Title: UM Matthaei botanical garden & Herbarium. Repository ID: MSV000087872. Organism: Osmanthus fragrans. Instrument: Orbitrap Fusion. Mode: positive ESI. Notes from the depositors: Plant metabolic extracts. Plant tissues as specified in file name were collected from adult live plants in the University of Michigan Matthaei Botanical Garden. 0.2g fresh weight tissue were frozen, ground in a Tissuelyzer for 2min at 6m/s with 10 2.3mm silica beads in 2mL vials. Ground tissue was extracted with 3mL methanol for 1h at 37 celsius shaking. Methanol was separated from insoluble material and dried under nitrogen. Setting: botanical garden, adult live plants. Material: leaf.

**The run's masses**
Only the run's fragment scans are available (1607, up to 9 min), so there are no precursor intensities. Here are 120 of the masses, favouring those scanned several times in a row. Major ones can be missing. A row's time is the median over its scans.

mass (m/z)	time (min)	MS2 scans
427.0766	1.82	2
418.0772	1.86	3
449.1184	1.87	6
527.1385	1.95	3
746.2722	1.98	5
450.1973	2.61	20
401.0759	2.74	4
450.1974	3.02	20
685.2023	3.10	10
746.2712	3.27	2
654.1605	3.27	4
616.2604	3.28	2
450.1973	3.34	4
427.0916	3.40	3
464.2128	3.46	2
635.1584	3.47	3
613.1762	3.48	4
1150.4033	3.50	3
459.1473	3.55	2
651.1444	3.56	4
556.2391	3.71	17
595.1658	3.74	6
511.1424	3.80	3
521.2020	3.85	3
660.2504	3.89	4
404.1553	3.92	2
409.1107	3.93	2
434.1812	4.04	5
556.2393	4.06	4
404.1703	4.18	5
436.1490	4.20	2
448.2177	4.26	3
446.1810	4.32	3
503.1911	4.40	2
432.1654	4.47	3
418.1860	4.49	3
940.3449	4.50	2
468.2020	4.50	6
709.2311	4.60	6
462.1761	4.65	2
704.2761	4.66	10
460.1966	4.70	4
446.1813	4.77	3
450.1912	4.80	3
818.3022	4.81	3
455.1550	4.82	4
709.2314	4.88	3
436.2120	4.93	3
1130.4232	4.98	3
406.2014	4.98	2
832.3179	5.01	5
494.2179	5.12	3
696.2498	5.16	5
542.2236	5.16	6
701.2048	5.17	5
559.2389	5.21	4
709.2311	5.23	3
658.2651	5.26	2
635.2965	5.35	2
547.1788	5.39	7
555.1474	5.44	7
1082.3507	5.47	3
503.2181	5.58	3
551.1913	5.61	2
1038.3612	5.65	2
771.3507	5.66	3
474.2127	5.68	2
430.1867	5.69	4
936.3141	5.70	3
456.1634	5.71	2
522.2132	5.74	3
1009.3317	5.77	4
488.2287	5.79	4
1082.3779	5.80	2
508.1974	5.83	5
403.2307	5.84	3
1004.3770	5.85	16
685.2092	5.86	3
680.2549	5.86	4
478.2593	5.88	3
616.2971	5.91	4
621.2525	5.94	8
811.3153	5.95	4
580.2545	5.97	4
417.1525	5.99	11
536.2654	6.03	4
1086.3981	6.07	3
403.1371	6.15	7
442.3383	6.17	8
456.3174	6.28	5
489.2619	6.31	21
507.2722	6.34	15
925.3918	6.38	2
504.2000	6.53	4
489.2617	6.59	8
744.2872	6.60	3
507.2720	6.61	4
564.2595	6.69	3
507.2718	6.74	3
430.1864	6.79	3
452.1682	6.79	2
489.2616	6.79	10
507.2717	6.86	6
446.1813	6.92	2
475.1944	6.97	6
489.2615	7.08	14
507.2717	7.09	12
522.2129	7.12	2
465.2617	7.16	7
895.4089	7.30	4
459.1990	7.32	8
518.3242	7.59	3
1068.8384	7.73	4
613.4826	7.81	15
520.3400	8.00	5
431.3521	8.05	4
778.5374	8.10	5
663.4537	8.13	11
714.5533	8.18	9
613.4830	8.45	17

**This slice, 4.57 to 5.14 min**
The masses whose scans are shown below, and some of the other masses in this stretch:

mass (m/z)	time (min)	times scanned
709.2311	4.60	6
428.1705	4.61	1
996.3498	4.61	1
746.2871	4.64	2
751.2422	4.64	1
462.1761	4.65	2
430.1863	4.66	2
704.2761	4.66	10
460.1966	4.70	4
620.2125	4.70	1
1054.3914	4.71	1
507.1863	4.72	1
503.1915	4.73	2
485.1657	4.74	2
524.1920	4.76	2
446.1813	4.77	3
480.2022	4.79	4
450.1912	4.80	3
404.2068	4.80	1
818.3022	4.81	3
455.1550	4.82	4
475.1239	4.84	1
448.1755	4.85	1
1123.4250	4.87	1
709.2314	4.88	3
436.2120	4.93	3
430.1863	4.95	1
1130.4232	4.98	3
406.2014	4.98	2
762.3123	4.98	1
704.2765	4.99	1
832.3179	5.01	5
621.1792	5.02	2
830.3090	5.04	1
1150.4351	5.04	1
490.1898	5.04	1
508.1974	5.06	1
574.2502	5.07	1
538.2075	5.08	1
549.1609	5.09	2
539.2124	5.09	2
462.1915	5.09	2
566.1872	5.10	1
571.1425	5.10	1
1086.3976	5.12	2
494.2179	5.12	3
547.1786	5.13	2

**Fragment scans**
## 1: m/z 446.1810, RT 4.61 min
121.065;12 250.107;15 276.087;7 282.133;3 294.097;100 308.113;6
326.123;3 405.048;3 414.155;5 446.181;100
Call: Best ion formula, uncertain: C23H28NO8+. This ion alone may not settle the call. Confidence 0.75.
Peak assignments:
121.065 C8H9O+
250.107 C13H16NO4+
276.087 C14H14NO5+
294.097 C14H16NO6+
308.113 C15H18NO6+
414.155 C22H24NO7+
446.181 precursor

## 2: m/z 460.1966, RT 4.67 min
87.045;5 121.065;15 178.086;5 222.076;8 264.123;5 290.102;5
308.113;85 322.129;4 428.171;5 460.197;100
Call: Formula only (level 4): ion C24H30NO8+; adduct uncertain.
Peak assignments:
87.045 C4H7O2+
121.065 C8H9O+
178.086 C10H12NO2+
222.076 C11H12NO4+
264.123 C14H18NO4+
290.102 C15H16NO5+
308.113 C15H18NO6+
322.129 C16H20NO6+
428.171 C23H26NO7+
460.197 precursor

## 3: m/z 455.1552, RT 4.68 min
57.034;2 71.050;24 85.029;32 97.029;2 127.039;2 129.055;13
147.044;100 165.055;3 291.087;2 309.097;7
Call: Composition C21H27O11+; not identified further. Confidence 1.00.
Peak assignments:
71.050 C4H7O+
85.029 C4H5O2+
129.055 C6H9O3+
147.044 C9H7O2+
309.097 C15H17O7+

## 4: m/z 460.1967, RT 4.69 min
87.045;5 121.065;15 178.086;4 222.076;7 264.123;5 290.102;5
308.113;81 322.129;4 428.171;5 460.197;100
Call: Best ion formula, uncertain: C24H30NO8+. This ion alone may not settle the call. Confidence 0.56.
Peak assignments:
87.045 C4H7O2+
121.065 C8H9O+
178.086 C10H12NO2+
222.076 C11H12NO4+
264.123 C14H18NO4+
290.102 C15H16NO5+
308.113 C15H18NO6+
322.129 C16H20NO6+
428.171 C23H26NO7+
460.197 precursor

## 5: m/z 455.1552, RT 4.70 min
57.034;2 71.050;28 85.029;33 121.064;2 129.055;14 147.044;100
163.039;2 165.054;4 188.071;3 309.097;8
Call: Composition C21H27O11+; not identified further. Confidence 1.00.
Peak assignments:
71.050 C4H7O+
85.029 C4H5O2+
129.055 C6H9O3+
147.044 C9H7O2+
165.054 C9H9O3+
309.097 C15H17O7+

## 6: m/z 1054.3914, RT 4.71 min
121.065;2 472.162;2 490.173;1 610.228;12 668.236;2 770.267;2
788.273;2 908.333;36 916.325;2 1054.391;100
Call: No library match. Formula: undetermined. Mass differences fit C6H10O4 to 908.333. Small ions: 121.065 C8H9O+.

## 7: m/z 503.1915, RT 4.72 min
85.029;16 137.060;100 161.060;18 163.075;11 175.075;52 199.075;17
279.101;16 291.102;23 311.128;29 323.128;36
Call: Composition C26H31O10+; not identified further. Confidence 1.00.
Peak assignments:
85.029 C4H5O2+
137.060 C8H9O2+
161.060 C10H9O2+
163.075 C10H11O2+
175.075 C11H11O2+
199.075 C13H11O2+
279.101 C18H15O3+
291.102 C19H15O3+
311.128 C19H19O4+
323.128 C20H19O4+

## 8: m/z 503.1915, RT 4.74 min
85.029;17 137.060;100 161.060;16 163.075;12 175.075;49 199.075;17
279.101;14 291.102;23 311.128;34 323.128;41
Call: Composition C26H31O10+; not identified further. Confidence 1.00.
Peak assignments:
85.029 C4H5O2+
137.060 C8H9O2+
161.060 C10H9O2+
163.075 C10H11O2+
175.075 C11H11O2+
199.075 C13H11O2+
279.101 C18H15O3+
291.102 C19H15O3+
311.128 C19H19O4+
323.128 C20H19O4+

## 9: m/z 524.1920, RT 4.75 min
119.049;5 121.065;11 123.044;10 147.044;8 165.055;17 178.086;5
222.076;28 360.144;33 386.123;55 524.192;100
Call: Composition C28H30NO9+; not identified further. Confidence 0.93.
Peak assignments:
119.049 C8H7O+
121.065 C8H9O+
123.044 C7H7O2+
147.044 C9H7O2+
165.055 C9H9O3+
178.086 C10H12NO2+
222.076 C11H12NO4+
360.144 C19H22NO6+
386.123 C20H20NO7+
524.192 precursor

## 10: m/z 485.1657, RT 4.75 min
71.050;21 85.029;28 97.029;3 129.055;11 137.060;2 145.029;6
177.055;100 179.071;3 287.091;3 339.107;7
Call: Composition C22H29O12+; not identified further. Confidence 0.99.
Peak assignments:
71.050 C4H7O+
85.029 C4H5O2+
129.055 C6H9O3+
145.029 C9H5O2+
177.055 C10H9O3+
339.107 C16H19O8+

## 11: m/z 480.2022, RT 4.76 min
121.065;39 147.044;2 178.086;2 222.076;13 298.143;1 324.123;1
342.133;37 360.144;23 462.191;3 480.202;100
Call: Best ion formula, uncertain: C27H30NO7+. Confidence 0.89.
Peak assignments:
121.065 C8H9O+
178.086 C10H12NO2+
222.076 C11H12NO4+
342.133 C19H20NO5+
360.144 C19H22NO6+
462.191 C27H28NO6+
480.202 precursor

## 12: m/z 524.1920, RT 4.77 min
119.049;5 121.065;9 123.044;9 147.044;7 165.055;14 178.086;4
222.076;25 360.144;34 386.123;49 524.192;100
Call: Composition C28H30NO9+; not identified further. Confidence 0.93.
Peak assignments:
119.049 C8H7O+
121.065 C8H9O+
123.044 C7H7O2+
147.044 C9H7O2+
165.055 C9H9O3+
178.086 C10H12NO2+
222.076 C11H12NO4+
360.144 C19H22NO6+
386.123 C20H20NO7+
524.192 precursor

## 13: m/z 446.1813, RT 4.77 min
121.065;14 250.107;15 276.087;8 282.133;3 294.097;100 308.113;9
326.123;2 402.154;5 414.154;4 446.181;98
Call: Precursor ion composition C23H28NO8+; no structure assigned.
Peak assignments:
121.065 C8H9O+
250.107 C13H16NO4+
276.087 C14H14NO5+
294.097 C14H16NO6+
308.113 C15H18NO6+
402.154 C21H24NO7+
414.154 C22H24NO7+
446.181 precursor

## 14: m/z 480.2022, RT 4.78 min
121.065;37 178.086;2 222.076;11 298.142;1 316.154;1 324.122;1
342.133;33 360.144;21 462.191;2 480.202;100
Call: Best ion formula, uncertain: C27H30NO7+. Confidence 0.89.
Peak assignments:
121.065 C8H9O+
178.086 C10H12NO2+
222.076 C11H12NO4+
342.133 C19H20NO5+
360.144 C19H22NO6+
462.191 C27H28NO6+
480.202 precursor

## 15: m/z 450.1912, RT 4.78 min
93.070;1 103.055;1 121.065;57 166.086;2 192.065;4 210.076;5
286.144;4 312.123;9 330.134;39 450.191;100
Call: Best ion formula, uncertain: C26H28NO6+. Confidence 0.81.
Peak assignments:
121.065 C8H9O+
192.065 C10H10NO3+
210.076 C10H12NO4+
286.144 C17H20NO3+
312.123 C18H18NO4+
330.134 C18H20NO5+
450.191 precursor

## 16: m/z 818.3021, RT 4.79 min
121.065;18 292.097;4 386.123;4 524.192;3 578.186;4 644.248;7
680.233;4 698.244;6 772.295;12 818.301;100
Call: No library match. Formula: undetermined. Mass differences fit CH2O2 to 772.295. Small ions: 121.065 C8H9O+.

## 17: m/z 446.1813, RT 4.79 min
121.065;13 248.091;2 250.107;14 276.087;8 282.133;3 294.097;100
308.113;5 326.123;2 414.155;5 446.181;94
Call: Precursor ion composition C23H28NO8+; no structure assigned.
Peak assignments:
121.065 C8H9O+
250.107 C13H16NO4+
276.087 C14H14NO5+
294.097 C14H16NO6+
308.113 C15H18NO6+
414.155 C22H24NO7+
446.181 precursor

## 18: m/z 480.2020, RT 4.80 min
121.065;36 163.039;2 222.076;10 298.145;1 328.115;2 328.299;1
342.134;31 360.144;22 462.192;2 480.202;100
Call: Best ion formula, uncertain: C27H30NO7+. Confidence 0.89.
Peak assignments:
121.065 C8H9O+
163.039 C9H7O3+
222.076 C11H12NO4+
342.134 C19H20NO5+
360.144 C19H22NO6+
462.192 C27H28NO6+
480.202 precursor

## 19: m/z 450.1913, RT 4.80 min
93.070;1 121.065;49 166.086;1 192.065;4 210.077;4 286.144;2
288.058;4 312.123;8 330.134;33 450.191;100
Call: Best ion formula, uncertain: C26H28NO6+. Confidence 0.81.
Peak assignments:
121.065 C8H9O+
192.065 C10H10NO3+
210.077 C10H12NO4+
286.144 C17H20NO3+
312.123 C18H18NO4+
330.134 C18H20NO5+
450.191 precursor

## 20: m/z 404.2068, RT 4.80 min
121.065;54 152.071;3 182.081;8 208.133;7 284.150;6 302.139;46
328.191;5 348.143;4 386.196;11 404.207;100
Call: C22H30NO6+; most likely C22H29NO6 as [M+H]+. No structure assigned. Confidence 0.95.
Peak assignments:
121.065 C8H9O+
152.071 C8H10NO2+
182.081 C9H12NO3+
208.133 C12H18NO2+
284.150 C14H22NO5+
302.139 C17H20NO4+
328.191 C20H26NO3+
348.143 C18H22NO6+
386.196 C22H28NO5+
404.207 precursor

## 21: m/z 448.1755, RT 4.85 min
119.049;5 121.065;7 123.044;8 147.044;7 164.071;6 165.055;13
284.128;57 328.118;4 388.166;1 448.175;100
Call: Best ion formula, uncertain: C26H26NO6+. Confidence 0.88.
Peak assignments:
119.049 C8H7O+
121.065 C8H9O+
123.044 C7H7O2+
147.044 C9H7O2+
164.071 C9H10NO2+
165.055 C9H9O3+
284.128 C17H18NO3+
328.118 C18H18NO5+
448.175 precursor

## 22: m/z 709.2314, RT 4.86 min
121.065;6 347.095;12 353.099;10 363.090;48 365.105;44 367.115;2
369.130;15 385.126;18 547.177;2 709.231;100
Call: Formula C31H42O17, ion [M+Na]+. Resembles Excelside b (CC=C1C(OC2OC(COC3OC(CO)C(O)C(O)C3O)C(O)C(O)C2O)OC=C(C(=O)OC)C1CC(=O)OCCc1ccc(O)cc1) but not peak for peak; possibly an isomer.
Peak assignments:
121.065 C8H9O+
347.095 C12H20NaO10+
353.099 C18H18NaO6+
363.090 C12H20NaO11+
365.105 C12H22NaO11+
367.115 C19H20NaO6+
369.130 C19H22NaO6+
385.126 C19H22NaO7+
709.231 precursor

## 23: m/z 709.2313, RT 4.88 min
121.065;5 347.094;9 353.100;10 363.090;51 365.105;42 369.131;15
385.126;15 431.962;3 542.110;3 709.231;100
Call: Formula C31H42O17, ion [M+Na]+. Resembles Excelside b (CC=C1C(OC2OC(COC3OC(CO)C(O)C(O)C3O)C(O)C(O)C2O)OC=C(C(=O)OC)C1CC(=O)OCCc1ccc(O)cc1) but not peak for peak; possibly an isomer.
Peak assignments:
121.065 C8H9O+
347.094 C12H20NaO10+
353.100 C18H18NaO6+
363.090 C12H20NaO11+
365.105 C12H22NaO11+
369.131 C19H22NaO6+
385.126 C19H22NaO7+
709.231 precursor

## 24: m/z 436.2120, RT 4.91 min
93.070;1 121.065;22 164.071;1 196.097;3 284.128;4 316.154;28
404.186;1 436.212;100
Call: C26H30NO5+; most likely C26H29NO5 as [M+H]+. No structure assigned. Confidence 0.89.
Peak assignments:
121.065 C8H9O+
164.071 C9H10NO2+
196.097 C10H14NO3+
284.128 C17H18NO3+
316.154 C18H22NO4+
404.186 C25H26NO4+
436.212 precursor

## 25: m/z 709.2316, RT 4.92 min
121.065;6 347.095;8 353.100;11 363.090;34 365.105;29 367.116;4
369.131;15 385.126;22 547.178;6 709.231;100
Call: Level 3: C31H42O17 | [M+Na]+ | Excelside b or isomer | c1(CCOC(=O)CC2C(C(=O)OC)=COC(OC3OC(COC4OC(CO)C(O)C(O)C4O)C(O)C(O)C3O)C2=CC)ccc(O)cc1.
Peak assignments:
121.065 C8H9O+
347.095 C12H20NaO10+
353.100 C18H18NaO6+
363.090 C12H20NaO11+
365.105 C12H22NaO11+
367.116 C19H20NaO6+
369.131 C19H22NaO6+
385.126 C19H22NaO7+
709.231 precursor

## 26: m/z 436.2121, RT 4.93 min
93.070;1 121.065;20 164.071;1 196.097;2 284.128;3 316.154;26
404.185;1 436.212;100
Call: C26H30NO5+; most likely C26H29NO5 as [M+H]+. No structure assigned. Confidence 0.89.
Peak assignments:
121.065 C8H9O+
164.071 C9H10NO2+
196.097 C10H14NO3+
284.128 C17H18NO3+
316.154 C18H22NO4+
404.185 C25H26NO4+
436.212 precursor

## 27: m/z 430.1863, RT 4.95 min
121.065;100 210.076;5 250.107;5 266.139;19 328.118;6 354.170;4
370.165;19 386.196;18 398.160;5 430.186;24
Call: Best ion formula, uncertain: C23H28NO7+. Confidence 0.59.
Peak assignments:
121.065 C8H9O+
210.076 C10H12NO4+
250.107 C13H16NO4+
266.139 C14H20NO4+
328.118 C18H18NO5+
370.165 C21H24NO5+
386.196 C22H28NO5+
398.160 C22H24NO6+
430.186 precursor

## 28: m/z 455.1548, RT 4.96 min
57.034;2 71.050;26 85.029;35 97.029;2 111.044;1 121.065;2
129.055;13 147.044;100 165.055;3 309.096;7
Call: Composition C21H27O11+; not identified further. Confidence 1.00.
Peak assignments:
71.050 C4H7O+
85.029 C4H5O2+
129.055 C6H9O3+
147.044 C9H7O2+
309.096 C15H17O7+

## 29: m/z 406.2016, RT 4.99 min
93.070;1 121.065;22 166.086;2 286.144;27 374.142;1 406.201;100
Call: Formula only (level 4): ion C25H28NO4+; adduct uncertain.
Peak assignments:
121.065 C8H9O+
166.086 C9H12NO2+
286.144 C17H20NO3+
406.201 precursor

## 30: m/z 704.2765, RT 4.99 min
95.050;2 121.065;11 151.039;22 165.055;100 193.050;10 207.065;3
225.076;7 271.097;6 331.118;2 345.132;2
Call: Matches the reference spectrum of Nuezhenide. Formula C31H42O17, ion [M+NH4]+, structure CC=C1C(OC2OC(CO)C(O)C(O)C2O)OC=C(C(=O)OC)C1CC(=O)OCC1OC(OCCc2ccc(O)cc2)C(O)C(O)C1O. Regioisomers cannot be ruled out by MS2.
Peak assignments:
121.065 C8H9O+
151.039 C8H7O3+
165.055 C9H9O3+
193.050 C10H9O4+
225.076 C11H13O5+

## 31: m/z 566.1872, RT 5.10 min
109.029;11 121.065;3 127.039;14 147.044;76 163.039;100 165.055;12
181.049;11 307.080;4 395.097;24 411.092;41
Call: C26H32NO13+; most likely C26H28O13 as [M+NH4]+. No structure assigned. Confidence 0.99. Class: Cinnamic acids and derivatives.
Peak assignments:
109.029 C6H5O2+
127.039 C6H7O3+
147.044 C9H7O2+
163.039 C9H7O3+
165.055 C9H9O3+
181.049 C9H9O4+
395.097 C18H19O10+
411.092 C18H19O11+

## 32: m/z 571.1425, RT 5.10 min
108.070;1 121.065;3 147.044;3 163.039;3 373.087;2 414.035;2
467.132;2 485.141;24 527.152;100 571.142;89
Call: Appears at about the same time as scan 31, and the two masses fit one molecule, C26H28O13, as [M+NH4]+ there and [M+Na]+ here. So this ion is probably C26H28NaO13+.
Peak assignments:
485.141 C23H26NaO10+
527.152 C25H28NaO11+
571.142 precursor

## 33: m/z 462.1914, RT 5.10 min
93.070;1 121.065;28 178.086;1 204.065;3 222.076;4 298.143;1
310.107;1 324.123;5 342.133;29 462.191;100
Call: Best ion formula, uncertain: C27H28NO6+. Confidence 0.51.
Peak assignments:
121.065 C8H9O+
204.065 C11H10NO3+
222.076 C11H12NO4+
324.123 C19H18NO4+
342.133 C19H20NO5+
462.191 precursor

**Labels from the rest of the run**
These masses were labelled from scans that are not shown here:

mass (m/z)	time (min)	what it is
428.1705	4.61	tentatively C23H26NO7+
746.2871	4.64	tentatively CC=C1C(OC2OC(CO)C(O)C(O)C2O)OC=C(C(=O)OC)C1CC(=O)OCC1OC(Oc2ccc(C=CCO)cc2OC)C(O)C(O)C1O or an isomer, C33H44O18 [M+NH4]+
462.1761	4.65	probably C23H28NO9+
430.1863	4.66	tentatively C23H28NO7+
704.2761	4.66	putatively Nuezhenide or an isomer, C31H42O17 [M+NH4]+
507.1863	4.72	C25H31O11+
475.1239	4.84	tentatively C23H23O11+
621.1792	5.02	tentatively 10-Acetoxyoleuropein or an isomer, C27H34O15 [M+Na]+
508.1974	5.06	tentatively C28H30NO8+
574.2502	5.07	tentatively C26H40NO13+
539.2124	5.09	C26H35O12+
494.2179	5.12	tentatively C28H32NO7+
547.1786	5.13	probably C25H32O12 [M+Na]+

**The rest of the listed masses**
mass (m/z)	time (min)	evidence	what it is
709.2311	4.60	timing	probably [M+Na]+ of the molecule that gives 704.2761 (putatively Nuezhenide or an isomer)
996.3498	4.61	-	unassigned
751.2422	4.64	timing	probably [M+Na]+ of the molecule that gives 746.2871 (C33H44O18)
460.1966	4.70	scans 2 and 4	C24H30NO8+
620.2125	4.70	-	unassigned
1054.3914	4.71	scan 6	unassigned
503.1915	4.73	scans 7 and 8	C26H31O10+
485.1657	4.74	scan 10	C22H29O12+
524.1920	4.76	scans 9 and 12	C28H30NO9+
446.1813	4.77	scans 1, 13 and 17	tentatively C23H28NO8+
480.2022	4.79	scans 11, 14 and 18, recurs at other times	tentatively C27H30NO7+ (perhaps background, or a peak's tail)
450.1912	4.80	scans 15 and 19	tentatively C26H28NO6+
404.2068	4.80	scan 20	probably C22H29NO6 [M+H]+
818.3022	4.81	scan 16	unassigned
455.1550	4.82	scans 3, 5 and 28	C21H27O11+
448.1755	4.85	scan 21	tentatively C26H26NO6+
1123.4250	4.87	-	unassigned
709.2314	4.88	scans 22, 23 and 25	tentatively Excelside b or an isomer, C31H42O17 [M+Na]+
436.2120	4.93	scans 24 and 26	probably C26H29NO5 [M+H]+
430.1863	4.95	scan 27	tentatively C23H28NO7+
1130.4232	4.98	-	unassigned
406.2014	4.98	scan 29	C25H28NO4+
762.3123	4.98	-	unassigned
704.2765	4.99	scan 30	putatively Nuezhenide or an isomer, C31H42O17 [M+NH4]+
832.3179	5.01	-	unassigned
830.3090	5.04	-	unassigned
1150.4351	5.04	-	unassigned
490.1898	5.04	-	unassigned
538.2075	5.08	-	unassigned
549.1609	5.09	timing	probably [M+H]+ of the molecule that gives 566.1872 (C26H28O13)
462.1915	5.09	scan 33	tentatively C27H28NO6+
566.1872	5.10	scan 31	probably C26H28O13 [M+NH4]+
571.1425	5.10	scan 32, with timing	probably [M+Na]+ of the molecule that gives 566.1872 (C26H28O13)
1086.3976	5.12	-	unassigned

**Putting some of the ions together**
- At 4.64 min, 2 masses probably come from one molecule, tentatively CC=C1C(OC2OC(CO)C(O)C(O)C2O)OC=C(C(=O)OC)C1CC(=O)OCC1OC(Oc2ccc(C=CCO)cc2OC)C(O)C(O)C1O or an isomer (C33H44O18): 746.2871 [M+NH4]+ and 751.2422 [M+Na]+.
- At 4.66 min, 2 masses probably come from one molecule, putatively Nuezhenide or an isomer (C31H42O17): 704.2761 [M+NH4]+ and 709.2311 [M+Na]+.
- At 5.10 min, 3 masses probably come from one molecule, C26H28O13: 566.1872 [M+NH4]+, 549.1609 [M+H]+ and 571.1425 [M+Na]+.